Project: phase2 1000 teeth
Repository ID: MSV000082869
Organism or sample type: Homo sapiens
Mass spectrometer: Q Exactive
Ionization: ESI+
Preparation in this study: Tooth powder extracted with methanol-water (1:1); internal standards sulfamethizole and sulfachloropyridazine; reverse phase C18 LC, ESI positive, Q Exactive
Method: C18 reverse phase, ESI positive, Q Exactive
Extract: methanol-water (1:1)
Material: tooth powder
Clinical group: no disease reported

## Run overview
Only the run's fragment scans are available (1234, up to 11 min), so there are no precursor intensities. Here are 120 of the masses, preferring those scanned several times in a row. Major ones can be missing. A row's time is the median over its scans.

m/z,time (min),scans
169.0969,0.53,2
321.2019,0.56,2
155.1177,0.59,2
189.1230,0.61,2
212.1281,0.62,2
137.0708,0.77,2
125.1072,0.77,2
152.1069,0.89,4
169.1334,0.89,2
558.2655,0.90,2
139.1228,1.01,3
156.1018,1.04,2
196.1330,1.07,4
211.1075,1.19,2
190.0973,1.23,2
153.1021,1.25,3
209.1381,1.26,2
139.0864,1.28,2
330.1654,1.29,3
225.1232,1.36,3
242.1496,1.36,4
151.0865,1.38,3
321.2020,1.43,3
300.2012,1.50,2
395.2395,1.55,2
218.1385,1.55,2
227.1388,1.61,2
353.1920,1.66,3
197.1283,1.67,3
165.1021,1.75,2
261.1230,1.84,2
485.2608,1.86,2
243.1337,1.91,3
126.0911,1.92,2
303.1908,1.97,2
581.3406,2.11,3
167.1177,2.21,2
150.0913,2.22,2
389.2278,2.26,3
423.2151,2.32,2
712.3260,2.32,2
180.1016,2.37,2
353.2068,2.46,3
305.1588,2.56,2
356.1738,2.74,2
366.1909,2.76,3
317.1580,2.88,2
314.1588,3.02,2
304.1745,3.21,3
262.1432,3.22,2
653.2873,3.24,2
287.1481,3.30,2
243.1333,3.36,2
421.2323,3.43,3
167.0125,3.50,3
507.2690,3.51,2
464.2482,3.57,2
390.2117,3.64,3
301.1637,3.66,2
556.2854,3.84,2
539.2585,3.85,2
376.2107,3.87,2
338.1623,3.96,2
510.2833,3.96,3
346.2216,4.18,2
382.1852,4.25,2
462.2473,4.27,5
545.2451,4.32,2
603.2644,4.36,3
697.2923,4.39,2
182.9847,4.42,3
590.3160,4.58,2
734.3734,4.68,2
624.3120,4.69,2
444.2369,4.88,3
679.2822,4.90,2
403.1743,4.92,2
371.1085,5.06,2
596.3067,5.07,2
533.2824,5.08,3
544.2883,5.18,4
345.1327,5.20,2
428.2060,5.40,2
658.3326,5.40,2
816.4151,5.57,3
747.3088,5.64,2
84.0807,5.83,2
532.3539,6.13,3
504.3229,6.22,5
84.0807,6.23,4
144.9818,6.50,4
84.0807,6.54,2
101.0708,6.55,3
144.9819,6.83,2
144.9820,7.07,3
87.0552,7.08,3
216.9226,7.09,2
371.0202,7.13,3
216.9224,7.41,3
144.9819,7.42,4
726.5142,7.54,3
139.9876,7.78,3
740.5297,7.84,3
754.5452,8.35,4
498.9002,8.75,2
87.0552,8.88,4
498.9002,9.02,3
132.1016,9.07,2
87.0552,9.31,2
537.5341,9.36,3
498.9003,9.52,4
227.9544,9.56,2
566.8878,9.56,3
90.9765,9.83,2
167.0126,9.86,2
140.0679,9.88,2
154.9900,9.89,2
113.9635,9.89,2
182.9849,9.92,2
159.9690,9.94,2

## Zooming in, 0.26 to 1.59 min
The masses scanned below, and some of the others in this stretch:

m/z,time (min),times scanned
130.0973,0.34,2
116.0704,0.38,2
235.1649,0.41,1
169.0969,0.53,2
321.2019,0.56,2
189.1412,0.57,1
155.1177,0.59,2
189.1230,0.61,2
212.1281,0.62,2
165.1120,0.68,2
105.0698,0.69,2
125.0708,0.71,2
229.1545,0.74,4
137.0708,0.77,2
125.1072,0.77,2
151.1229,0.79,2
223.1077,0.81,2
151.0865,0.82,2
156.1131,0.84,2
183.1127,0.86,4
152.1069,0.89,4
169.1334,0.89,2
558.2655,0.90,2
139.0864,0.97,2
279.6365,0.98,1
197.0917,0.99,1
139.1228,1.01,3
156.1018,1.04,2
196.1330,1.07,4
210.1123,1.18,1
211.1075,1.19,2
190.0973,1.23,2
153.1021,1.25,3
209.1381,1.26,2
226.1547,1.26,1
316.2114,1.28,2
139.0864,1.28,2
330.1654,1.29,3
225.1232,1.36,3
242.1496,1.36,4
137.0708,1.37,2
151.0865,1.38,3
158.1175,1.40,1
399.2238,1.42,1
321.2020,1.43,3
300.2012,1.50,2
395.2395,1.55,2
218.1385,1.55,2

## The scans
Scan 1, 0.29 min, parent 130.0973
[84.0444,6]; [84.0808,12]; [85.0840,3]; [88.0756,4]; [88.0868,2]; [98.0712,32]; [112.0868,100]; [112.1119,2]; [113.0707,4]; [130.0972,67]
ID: Ion formula C5H12N3O+; adduct and structure open.
Ranked candidates for C5H11N3O [M+H]+: 4-guanidinobutanal, N=C(N)NCCCC=O, p=25% | 2-hydroxypyrrolidine-1-carboximidamide, N=C(N)N1CCCC1O, p=9% | CN1C(N)=NCCC1O (in silico), p=4% | 2-(4,5-dihydro-1H-imidazol-2-ylamino)ethanol, OCCNC1=NCCN1, p=4% | 2-(2-amino-4,5-dihydroimidazol-1-yl)ethanol, NC1=NCCN1CCO, p=4% | not listed, p=54%
Peak formulas, by exact mass: 84.0444 C4H6NO+ | 88.0756 C4H10NO+ | 98.0712 C4H8N3+ | 112.0868 C5H10N3+ | 130.0972 precursor

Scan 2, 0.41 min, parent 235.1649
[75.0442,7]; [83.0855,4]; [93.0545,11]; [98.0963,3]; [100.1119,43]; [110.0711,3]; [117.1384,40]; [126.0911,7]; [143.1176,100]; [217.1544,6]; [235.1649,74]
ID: Ion formula probably C10H23N2O4+.
Peak formulas, by exact mass: 75.0442 C3H7O2+ | 83.0855 C6H11+ | 93.0545 C3H9O3+ | 100.1119 C6H14N+ | 117.1384 C6H17N2+ | 126.0911 C7H12NO+ | 143.1176 C7H15N2O+ | 217.1544 C10H21N2O3+ | 235.1649 precursor

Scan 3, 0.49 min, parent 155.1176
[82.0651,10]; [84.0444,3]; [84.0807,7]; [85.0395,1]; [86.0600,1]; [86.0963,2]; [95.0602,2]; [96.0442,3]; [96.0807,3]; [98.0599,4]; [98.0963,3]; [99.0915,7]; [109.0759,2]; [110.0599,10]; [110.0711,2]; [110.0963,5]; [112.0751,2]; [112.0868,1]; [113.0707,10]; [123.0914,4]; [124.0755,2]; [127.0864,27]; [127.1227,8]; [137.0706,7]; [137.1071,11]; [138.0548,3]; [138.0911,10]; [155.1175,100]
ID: Ion formula C8H15N2O+; adduct and structure open.
Peak formulas, by exact mass: 82.0651 C5H8N+ | 84.0444 C4H6NO+ | 84.0807 C5H10N+ | 85.0395 C3H5N2O+ | 86.0600 C4H8NO+ | 86.0963 C5H12N+ | 95.0602 C5H7N2+ | 96.0442 C5H6NO+ | 96.0807 C6H10N+ | 98.0599 C5H8NO+ | 98.0963 C6H12N+ | 99.0915 C5H11N2+ | 109.0759 C6H9N2+ | 110.0599 C6H8NO+ | 110.0963 C7H12N+ | 112.0751 C6H10NO+ | 113.0707 C5H9N2O+ | 123.0914 C7H11N2+ | 124.0755 C7H10NO+ | 127.0864 C6H11N2O+ | 127.1227 C7H15N2+ | 137.1071 C8H13N2+ | 138.0911 C8H12NO+ | 155.1175 precursor

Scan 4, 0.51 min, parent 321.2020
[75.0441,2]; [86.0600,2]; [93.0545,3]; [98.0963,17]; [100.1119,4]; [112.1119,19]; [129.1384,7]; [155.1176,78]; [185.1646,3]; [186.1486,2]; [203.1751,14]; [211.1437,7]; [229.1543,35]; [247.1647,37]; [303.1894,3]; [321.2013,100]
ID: Formula candidates: C14H29N2O6+ 0.85. The first would be C14H28N2O6 as [M+H]+. If C14H29N2O6+: assigned product ions: 247.1647 C11H23N2O4+, 229.1543 C11H21N2O3+, 211.1437 C11H19N2O2+, 203.1751 C10H23N2O2+, 155.1176 C8H15N2O+, 129.1384 C7H17N2+, 112.1119 C7H14N+, 100.1119 C6H14N+, 98.0963 C6H12N+.

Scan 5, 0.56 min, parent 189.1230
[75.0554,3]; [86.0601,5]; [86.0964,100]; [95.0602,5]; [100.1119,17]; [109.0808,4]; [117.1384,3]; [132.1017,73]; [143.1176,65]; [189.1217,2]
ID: C8H17N2O3+; most likely C8H16N2O3 as [M+H]+. No structure assigned. Likely class: Carboxylic acids and derivatives.
Ranked candidates for C8H16N2O3 [M+H]+: Gly-Ile, CCC(C)C(NC(=O)CN)C(=O)O, p=15% | Gly-Leu, CC(C)CC(NC(=O)CN)C(=O)O, p=12% | not listed, p=73%
Peak formulas, by exact mass: 86.0601 C4H8NO+ | 86.0964 C5H12N+ | 95.0602 C5H7N2+ | 100.1119 C6H14N+ | 132.1017 C6H14NO2+ | 143.1176 C7H15N2O+ | 189.1217 precursor

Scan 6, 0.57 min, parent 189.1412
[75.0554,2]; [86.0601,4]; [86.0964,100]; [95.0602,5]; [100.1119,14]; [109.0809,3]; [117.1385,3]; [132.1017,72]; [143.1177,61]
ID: Ion formula probably C9H21N2S+. Much of the strong signal is not assigned to this ion.

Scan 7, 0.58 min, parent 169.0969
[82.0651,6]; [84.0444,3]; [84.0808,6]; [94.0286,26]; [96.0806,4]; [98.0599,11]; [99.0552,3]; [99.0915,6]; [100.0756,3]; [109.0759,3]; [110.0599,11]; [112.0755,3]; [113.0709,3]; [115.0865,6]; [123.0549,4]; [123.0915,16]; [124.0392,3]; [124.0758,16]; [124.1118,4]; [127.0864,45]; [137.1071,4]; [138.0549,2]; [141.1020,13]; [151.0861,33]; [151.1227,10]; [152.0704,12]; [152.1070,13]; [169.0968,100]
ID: Ion formula C8H13N2O2+; adduct and structure open.
Peak formulas, by exact mass: 82.0651 C5H8N+ | 84.0444 C4H6NO+ | 84.0808 C5H10N+ | 94.0286 C5H4NO+ | 96.0806 C6H10N+ | 98.0599 C5H8NO+ | 99.0552 C4H7N2O+ | 99.0915 C5H11N2+ | 100.0756 C5H10NO+ | 109.0759 C6H9N2+ | 110.0599 C6H8NO+ | 112.0755 C6H10NO+ | 113.0709 C5H9N2O+ | 115.0865 C5H11N2O+ | 123.0549 C6H7N2O+ | 123.0915 C7H11N2+ | 124.0392 C6H6NO2+ | 124.0758 C7H10NO+ | 127.0864 C6H11N2O+ | 138.0549 C7H8NO2+ | 141.1020 C7H13N2O+ | 151.0861 C8H11N2O+ | 152.0704 C8H10NO2+ | 169.0968 precursor

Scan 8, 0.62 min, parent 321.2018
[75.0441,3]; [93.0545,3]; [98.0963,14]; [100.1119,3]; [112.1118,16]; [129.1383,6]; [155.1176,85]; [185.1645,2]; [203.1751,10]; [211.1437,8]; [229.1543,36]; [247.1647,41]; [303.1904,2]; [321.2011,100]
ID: Best formula C14H28N2O6 as [M+H]+; not identified further.
Peak formulas, by exact mass: 98.0963 C6H12N+ | 112.1118 C7H14N+ | 129.1383 C7H17N2+ | 155.1176 C8H15N2O+ | 203.1751 C10H23N2O2+ | 211.1437 C11H19N2O2+ | 229.1543 C11H21N2O3+ | 247.1647 C11H23N2O4+ | 321.2011 precursor

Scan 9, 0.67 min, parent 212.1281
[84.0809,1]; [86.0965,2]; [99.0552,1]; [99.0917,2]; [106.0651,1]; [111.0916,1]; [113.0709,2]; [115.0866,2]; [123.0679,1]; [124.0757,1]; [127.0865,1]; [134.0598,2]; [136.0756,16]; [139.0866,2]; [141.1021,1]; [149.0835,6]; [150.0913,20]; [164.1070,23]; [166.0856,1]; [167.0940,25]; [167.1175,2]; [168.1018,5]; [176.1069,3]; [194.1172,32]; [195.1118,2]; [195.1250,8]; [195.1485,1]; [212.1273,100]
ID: Ion formula C11H18NO3+; adduct and structure open.
Peak formulas, by exact mass: 84.0809 C5H10N+ | 86.0965 C5H12N+ | 134.0598 C8H8NO+ | 136.0756 C8H10NO+ | 149.0835 C9H11NO+• | 150.0913 C9H12NO+ | 164.1070 C10H14NO+ | 167.0940 C9H13NO2+• | 168.1018 C9H14NO2+ | 176.1069 C11H14NO+ | 194.1172 C11H16NO2+ | 195.1250 C11H17NO2+• | 212.1273 precursor

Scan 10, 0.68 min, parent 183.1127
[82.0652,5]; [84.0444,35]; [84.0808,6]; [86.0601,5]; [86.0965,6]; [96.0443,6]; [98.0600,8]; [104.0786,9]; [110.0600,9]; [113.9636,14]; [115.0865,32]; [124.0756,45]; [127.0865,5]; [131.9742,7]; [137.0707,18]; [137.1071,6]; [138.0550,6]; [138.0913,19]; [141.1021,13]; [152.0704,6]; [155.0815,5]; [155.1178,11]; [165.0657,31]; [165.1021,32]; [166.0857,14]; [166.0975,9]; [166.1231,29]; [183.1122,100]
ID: Ion formula probably C9H15N2O2+.
Peak formulas, by exact mass: 82.0652 C5H8N+ | 84.0444 C4H6NO+ | 84.0808 C5H10N+ | 86.0601 C4H8NO+ | 86.0965 C5H12N+ | 96.0443 C5H6NO+ | 98.0600 C5H8NO+ | 110.0600 C6H8NO+ | 115.0865 C5H11N2O+ | 124.0756 C7H10NO+ | 127.0865 C6H11N2O+ | 137.0707 C7H9N2O+ | 137.1071 C8H13N2+ | 138.0550 C7H8NO2+ | 138.0913 C8H12NO+ | 141.1021 C7H13N2O+ | 152.0704 C8H10NO2+ | 155.0815 C7H11N2O2+ | 155.1178 C8H15N2O+ | 165.1021 C9H13N2O+ | 166.0857 C9H12NO2+ | 183.1122 precursor

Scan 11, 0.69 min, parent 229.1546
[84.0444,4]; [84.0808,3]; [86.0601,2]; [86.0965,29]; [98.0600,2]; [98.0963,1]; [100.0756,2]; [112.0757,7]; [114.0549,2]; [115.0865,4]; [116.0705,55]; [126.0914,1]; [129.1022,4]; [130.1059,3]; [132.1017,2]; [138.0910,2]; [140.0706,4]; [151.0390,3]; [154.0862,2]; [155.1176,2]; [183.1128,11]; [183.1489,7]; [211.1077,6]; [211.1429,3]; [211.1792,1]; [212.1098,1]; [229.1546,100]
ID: C11H21N2O3+; most likely C11H20N2O3 as [M+H]+. No structure assigned. Likely class: Carboxylic acids and derivatives.
Ranked candidates for C11H20N2O3 [M+H]+: Leucylproline, CC(C)CC(N)C(=O)N1CCCC1C(=O)O, p=5% | Pro-ile, CCC(C)C(NC(=O)C1CCCN1)C(=O)O, p=4% | H-Ile-Pro-OH, CCC(C)C(N)C(=O)N1CCCC1C(=O)O, p=4% | not listed, p=87%
Peak formulas, by exact mass: 84.0444 C4H6NO+ | 84.0808 C5H10N+ | 86.0965 C5H12N+ | 100.0756 C5H10NO+ | 112.0757 C6H10NO+ | 115.0865 C5H11N2O+ | 116.0705 C5H10NO2+ | 129.1022 C6H13N2O+ | 140.0706 C7H10NO2+ | 183.1128 C9H15N2O2+ | 183.1489 C10H19N2O+ | 211.1429 C11H19N2O2+ | 229.1546 precursor

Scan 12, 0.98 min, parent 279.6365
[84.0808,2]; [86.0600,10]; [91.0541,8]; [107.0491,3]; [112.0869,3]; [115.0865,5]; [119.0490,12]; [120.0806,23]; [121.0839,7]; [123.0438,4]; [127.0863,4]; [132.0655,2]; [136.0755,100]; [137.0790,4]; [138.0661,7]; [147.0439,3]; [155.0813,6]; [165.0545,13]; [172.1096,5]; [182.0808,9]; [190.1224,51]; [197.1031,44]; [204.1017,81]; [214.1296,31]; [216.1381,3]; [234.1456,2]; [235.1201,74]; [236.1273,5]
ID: No confident match or formula.

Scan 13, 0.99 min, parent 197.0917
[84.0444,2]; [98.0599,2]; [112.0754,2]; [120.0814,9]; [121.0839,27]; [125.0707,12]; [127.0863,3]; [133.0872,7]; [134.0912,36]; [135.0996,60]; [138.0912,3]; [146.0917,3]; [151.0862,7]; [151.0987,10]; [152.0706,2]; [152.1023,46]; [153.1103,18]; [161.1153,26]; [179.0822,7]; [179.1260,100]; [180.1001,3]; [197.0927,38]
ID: Ion formula probably C9H13N2O3+.

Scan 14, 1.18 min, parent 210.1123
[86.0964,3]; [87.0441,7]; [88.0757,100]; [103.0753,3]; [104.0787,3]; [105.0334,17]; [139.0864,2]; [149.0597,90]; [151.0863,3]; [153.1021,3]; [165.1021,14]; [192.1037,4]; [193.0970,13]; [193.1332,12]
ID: [M+H]+ of C11H15NO3; best candidate, uncertain: N,N-bis(2-hydroxyethyl)benzamide, O=C(c1ccccc1)N(CCO)CCO. Likely class: Benzene and substituted derivatives.
Ranked candidates for C11H15NO3 [M+H]+: N,N-bis(2-hydroxyethyl)benzamide, O=C(c1ccccc1)N(CCO)CCO, p=58% | not listed, p=42%
Peak formulas, by exact mass: 87.0441 C4H7O2+ | 88.0757 C4H10NO+ | 105.0334 C7H5O+ | 149.0597 C9H9O2+

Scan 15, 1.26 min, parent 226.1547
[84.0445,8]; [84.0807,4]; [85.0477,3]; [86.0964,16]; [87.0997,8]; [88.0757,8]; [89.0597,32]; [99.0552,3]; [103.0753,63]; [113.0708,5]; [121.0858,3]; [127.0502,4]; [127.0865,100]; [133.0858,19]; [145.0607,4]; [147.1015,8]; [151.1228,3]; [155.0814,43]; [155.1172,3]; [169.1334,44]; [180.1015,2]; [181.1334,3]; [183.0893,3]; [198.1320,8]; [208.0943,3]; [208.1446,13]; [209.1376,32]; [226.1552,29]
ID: C11H20N3O2+; most likely C11H19N3O2 as [M+H]+. No structure assigned. Likely class: Carboxylic acids and derivatives.
Ranked candidates for C11H19N3O2 [M+H]+: NCC(=O)N1CCCC1C(=O)N1CCCC1 (in silico), p=10% | not listed, p=90%
Peak formulas, by exact mass: 84.0445 C4H6NO+ | 86.0964 C5H12N+ | 88.0757 C4H10NO+ | 103.0753 C5H11O2+ | 113.0708 C5H9N2O+ | 127.0502 C5H7N2O2+ | 127.0865 C6H11N2O+ | 155.0814 C7H11N2O2+ | 169.1334 C9H17N2O+ | 208.1446 C11H18N3O+ | 226.1552 precursor

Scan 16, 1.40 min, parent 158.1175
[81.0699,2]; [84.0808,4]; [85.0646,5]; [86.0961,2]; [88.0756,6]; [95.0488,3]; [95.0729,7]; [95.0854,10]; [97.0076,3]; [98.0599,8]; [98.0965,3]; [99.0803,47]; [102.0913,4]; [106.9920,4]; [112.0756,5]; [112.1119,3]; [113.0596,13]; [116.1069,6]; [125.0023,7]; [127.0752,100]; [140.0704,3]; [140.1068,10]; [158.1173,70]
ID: Ion formula C8H16NO2+; adduct and structure open.
Peak formulas, by exact mass: 85.0646 C5H9O+ | 88.0756 C4H10NO+ | 95.0854 C7H11+ | 98.0599 C5H8NO+ | 99.0803 C6H11O+ | 102.0913 C5H12NO+ | 112.0756 C6H10NO+ | 113.0596 C6H9O2+ | 116.1069 C6H14NO+ | 127.0752 C7H11O2+ | 140.1068 C8H14NO+ | 158.1173 precursor

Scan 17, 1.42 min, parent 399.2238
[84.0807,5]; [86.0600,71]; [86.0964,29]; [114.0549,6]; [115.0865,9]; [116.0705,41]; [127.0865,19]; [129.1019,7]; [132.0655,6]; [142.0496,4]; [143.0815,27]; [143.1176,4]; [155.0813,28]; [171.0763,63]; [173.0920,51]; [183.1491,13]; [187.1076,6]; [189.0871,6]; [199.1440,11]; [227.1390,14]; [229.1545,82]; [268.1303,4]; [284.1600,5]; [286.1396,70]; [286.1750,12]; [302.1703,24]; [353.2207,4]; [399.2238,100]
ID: C18H31N4O6+; most likely C18H30N4O6 as [M+H]+. No structure assigned.
Peak formulas, by exact mass: 84.0807 C5H10N+ | 86.0600 C4H8NO+ | 86.0964 C5H12N+ | 114.0549 C5H8NO2+ | 115.0865 C5H11N2O+ | 116.0705 C5H10NO2+ | 127.0865 C6H11N2O+ | 129.1019 C6H13N2O+ | 132.0655 C5H10NO3+ | 142.0496 C6H8NO3+ | 143.0815 C6H11N2O2+ | 143.1176 C7H15N2O+ | 155.0813 C7H11N2O2+ | 171.0763 C7H11N2O3+ | 173.0920 C7H13N2O3+ | 183.1491 C10H19N2O+ | 187.1076 C8H15N2O3+ | 189.0871 C7H13N2O4+ | 199.1440 C10H19N2O2+ | 227.1390 C11H19N2O3+ | 229.1545 C11H21N2O3+ | 284.1600 C13H22N3O4+ | 286.1396 C12H20N3O5+ | 286.1750 C13H24N3O4+ | 302.1703 C13H24N3O5+ | 399.2238 precursor

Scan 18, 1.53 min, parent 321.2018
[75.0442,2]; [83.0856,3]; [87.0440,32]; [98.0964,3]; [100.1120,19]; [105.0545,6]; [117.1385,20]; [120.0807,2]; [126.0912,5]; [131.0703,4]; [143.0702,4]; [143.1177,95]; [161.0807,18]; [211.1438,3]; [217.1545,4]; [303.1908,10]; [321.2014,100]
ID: C14H29N2O6+; most likely C14H28N2O6 as [M+H]+. No structure assigned.
Peak formulas, by exact mass: 87.0440 C4H7O2+ | 100.1120 C6H14N+ | 105.0545 C4H9O3+ | 117.1385 C6H17N2+ | 126.0912 C7H12NO+ | 131.0703 C6H11O3+ | 143.0702 C7H11O3+ | 143.1177 C7H15N2O+ | 161.0807 C7H13O4+ | 217.1545 C10H21N2O3+ | 303.1908 C14H27N2O5+ | 321.2014 precursor

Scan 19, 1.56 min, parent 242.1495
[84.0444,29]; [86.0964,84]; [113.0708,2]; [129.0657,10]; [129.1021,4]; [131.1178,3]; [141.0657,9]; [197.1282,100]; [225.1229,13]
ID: Ion formula C11H20N3O3+; adduct and structure open. Likely class: Carboxylic acids and derivatives.
Peak formulas, by exact mass: 84.0444 C4H6NO+ | 86.0964 C5H12N+ | 129.0657 C5H9N2O2+ | 129.1021 C6H13N2O+ | 141.0657 C6H9N2O2+ | 197.1282 C10H17N2O2+ | 225.1229 C11H17N2O3+

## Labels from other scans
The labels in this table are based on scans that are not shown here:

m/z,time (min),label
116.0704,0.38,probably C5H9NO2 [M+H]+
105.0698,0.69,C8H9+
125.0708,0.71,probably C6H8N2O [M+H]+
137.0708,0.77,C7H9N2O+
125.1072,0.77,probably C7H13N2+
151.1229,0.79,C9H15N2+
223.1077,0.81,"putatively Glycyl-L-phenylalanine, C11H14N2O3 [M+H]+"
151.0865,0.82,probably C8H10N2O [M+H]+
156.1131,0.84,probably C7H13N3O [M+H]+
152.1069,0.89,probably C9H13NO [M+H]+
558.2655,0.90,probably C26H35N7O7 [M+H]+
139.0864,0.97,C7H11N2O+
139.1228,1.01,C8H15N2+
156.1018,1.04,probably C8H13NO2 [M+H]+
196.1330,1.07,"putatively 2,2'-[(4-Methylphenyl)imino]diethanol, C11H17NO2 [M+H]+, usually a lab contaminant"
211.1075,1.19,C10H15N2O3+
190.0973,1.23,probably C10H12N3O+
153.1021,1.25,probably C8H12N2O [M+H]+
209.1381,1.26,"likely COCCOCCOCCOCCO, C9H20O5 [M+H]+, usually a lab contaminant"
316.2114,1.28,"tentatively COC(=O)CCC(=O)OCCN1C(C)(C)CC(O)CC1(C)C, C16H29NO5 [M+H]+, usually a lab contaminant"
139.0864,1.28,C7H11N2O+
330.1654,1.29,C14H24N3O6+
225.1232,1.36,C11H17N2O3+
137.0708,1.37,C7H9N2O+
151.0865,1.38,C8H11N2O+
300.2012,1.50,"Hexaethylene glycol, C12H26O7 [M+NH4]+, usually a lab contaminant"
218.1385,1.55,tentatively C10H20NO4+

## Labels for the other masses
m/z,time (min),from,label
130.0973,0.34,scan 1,C5H12N3O+
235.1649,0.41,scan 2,tentatively C10H23N2O4+
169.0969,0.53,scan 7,C8H13N2O2+
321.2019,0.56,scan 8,probably C14H28N2O6 [M+H]+
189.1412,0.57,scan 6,tentatively C9H21N2S+ (the spectrum may be mixed)
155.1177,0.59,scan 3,C8H15N2O+
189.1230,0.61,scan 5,probably C8H16N2O3 [M+H]+
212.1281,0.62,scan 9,C11H18NO3+
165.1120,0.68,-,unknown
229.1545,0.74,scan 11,probably C11H20N2O3 [M+H]+
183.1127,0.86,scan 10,tentatively C9H15N2O2+
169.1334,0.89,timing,probably [M+NH4]+ of the molecule that gives 152.1069 (C9H13NO)
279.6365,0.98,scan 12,unknown
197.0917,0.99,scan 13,tentatively C9H13N2O3+
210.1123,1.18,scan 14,"tentatively N,N-bis(2-hydroxyethyl)benzamide, C11H15NO3 [M+H]+, usually a lab contaminant"
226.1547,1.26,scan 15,probably C11H19N3O2 [M+H]+
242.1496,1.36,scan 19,C11H20N3O3+
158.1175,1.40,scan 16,C8H16NO2+
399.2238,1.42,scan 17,probably C18H30N4O6 [M+H]+
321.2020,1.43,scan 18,probably C14H28N2O6 [M+H]+
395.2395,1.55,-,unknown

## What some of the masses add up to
- At 0.89 min, 2 masses probably come from one molecule, C9H13NO: 152.1069 [M+H]+ and 169.1334 [M+NH4]+.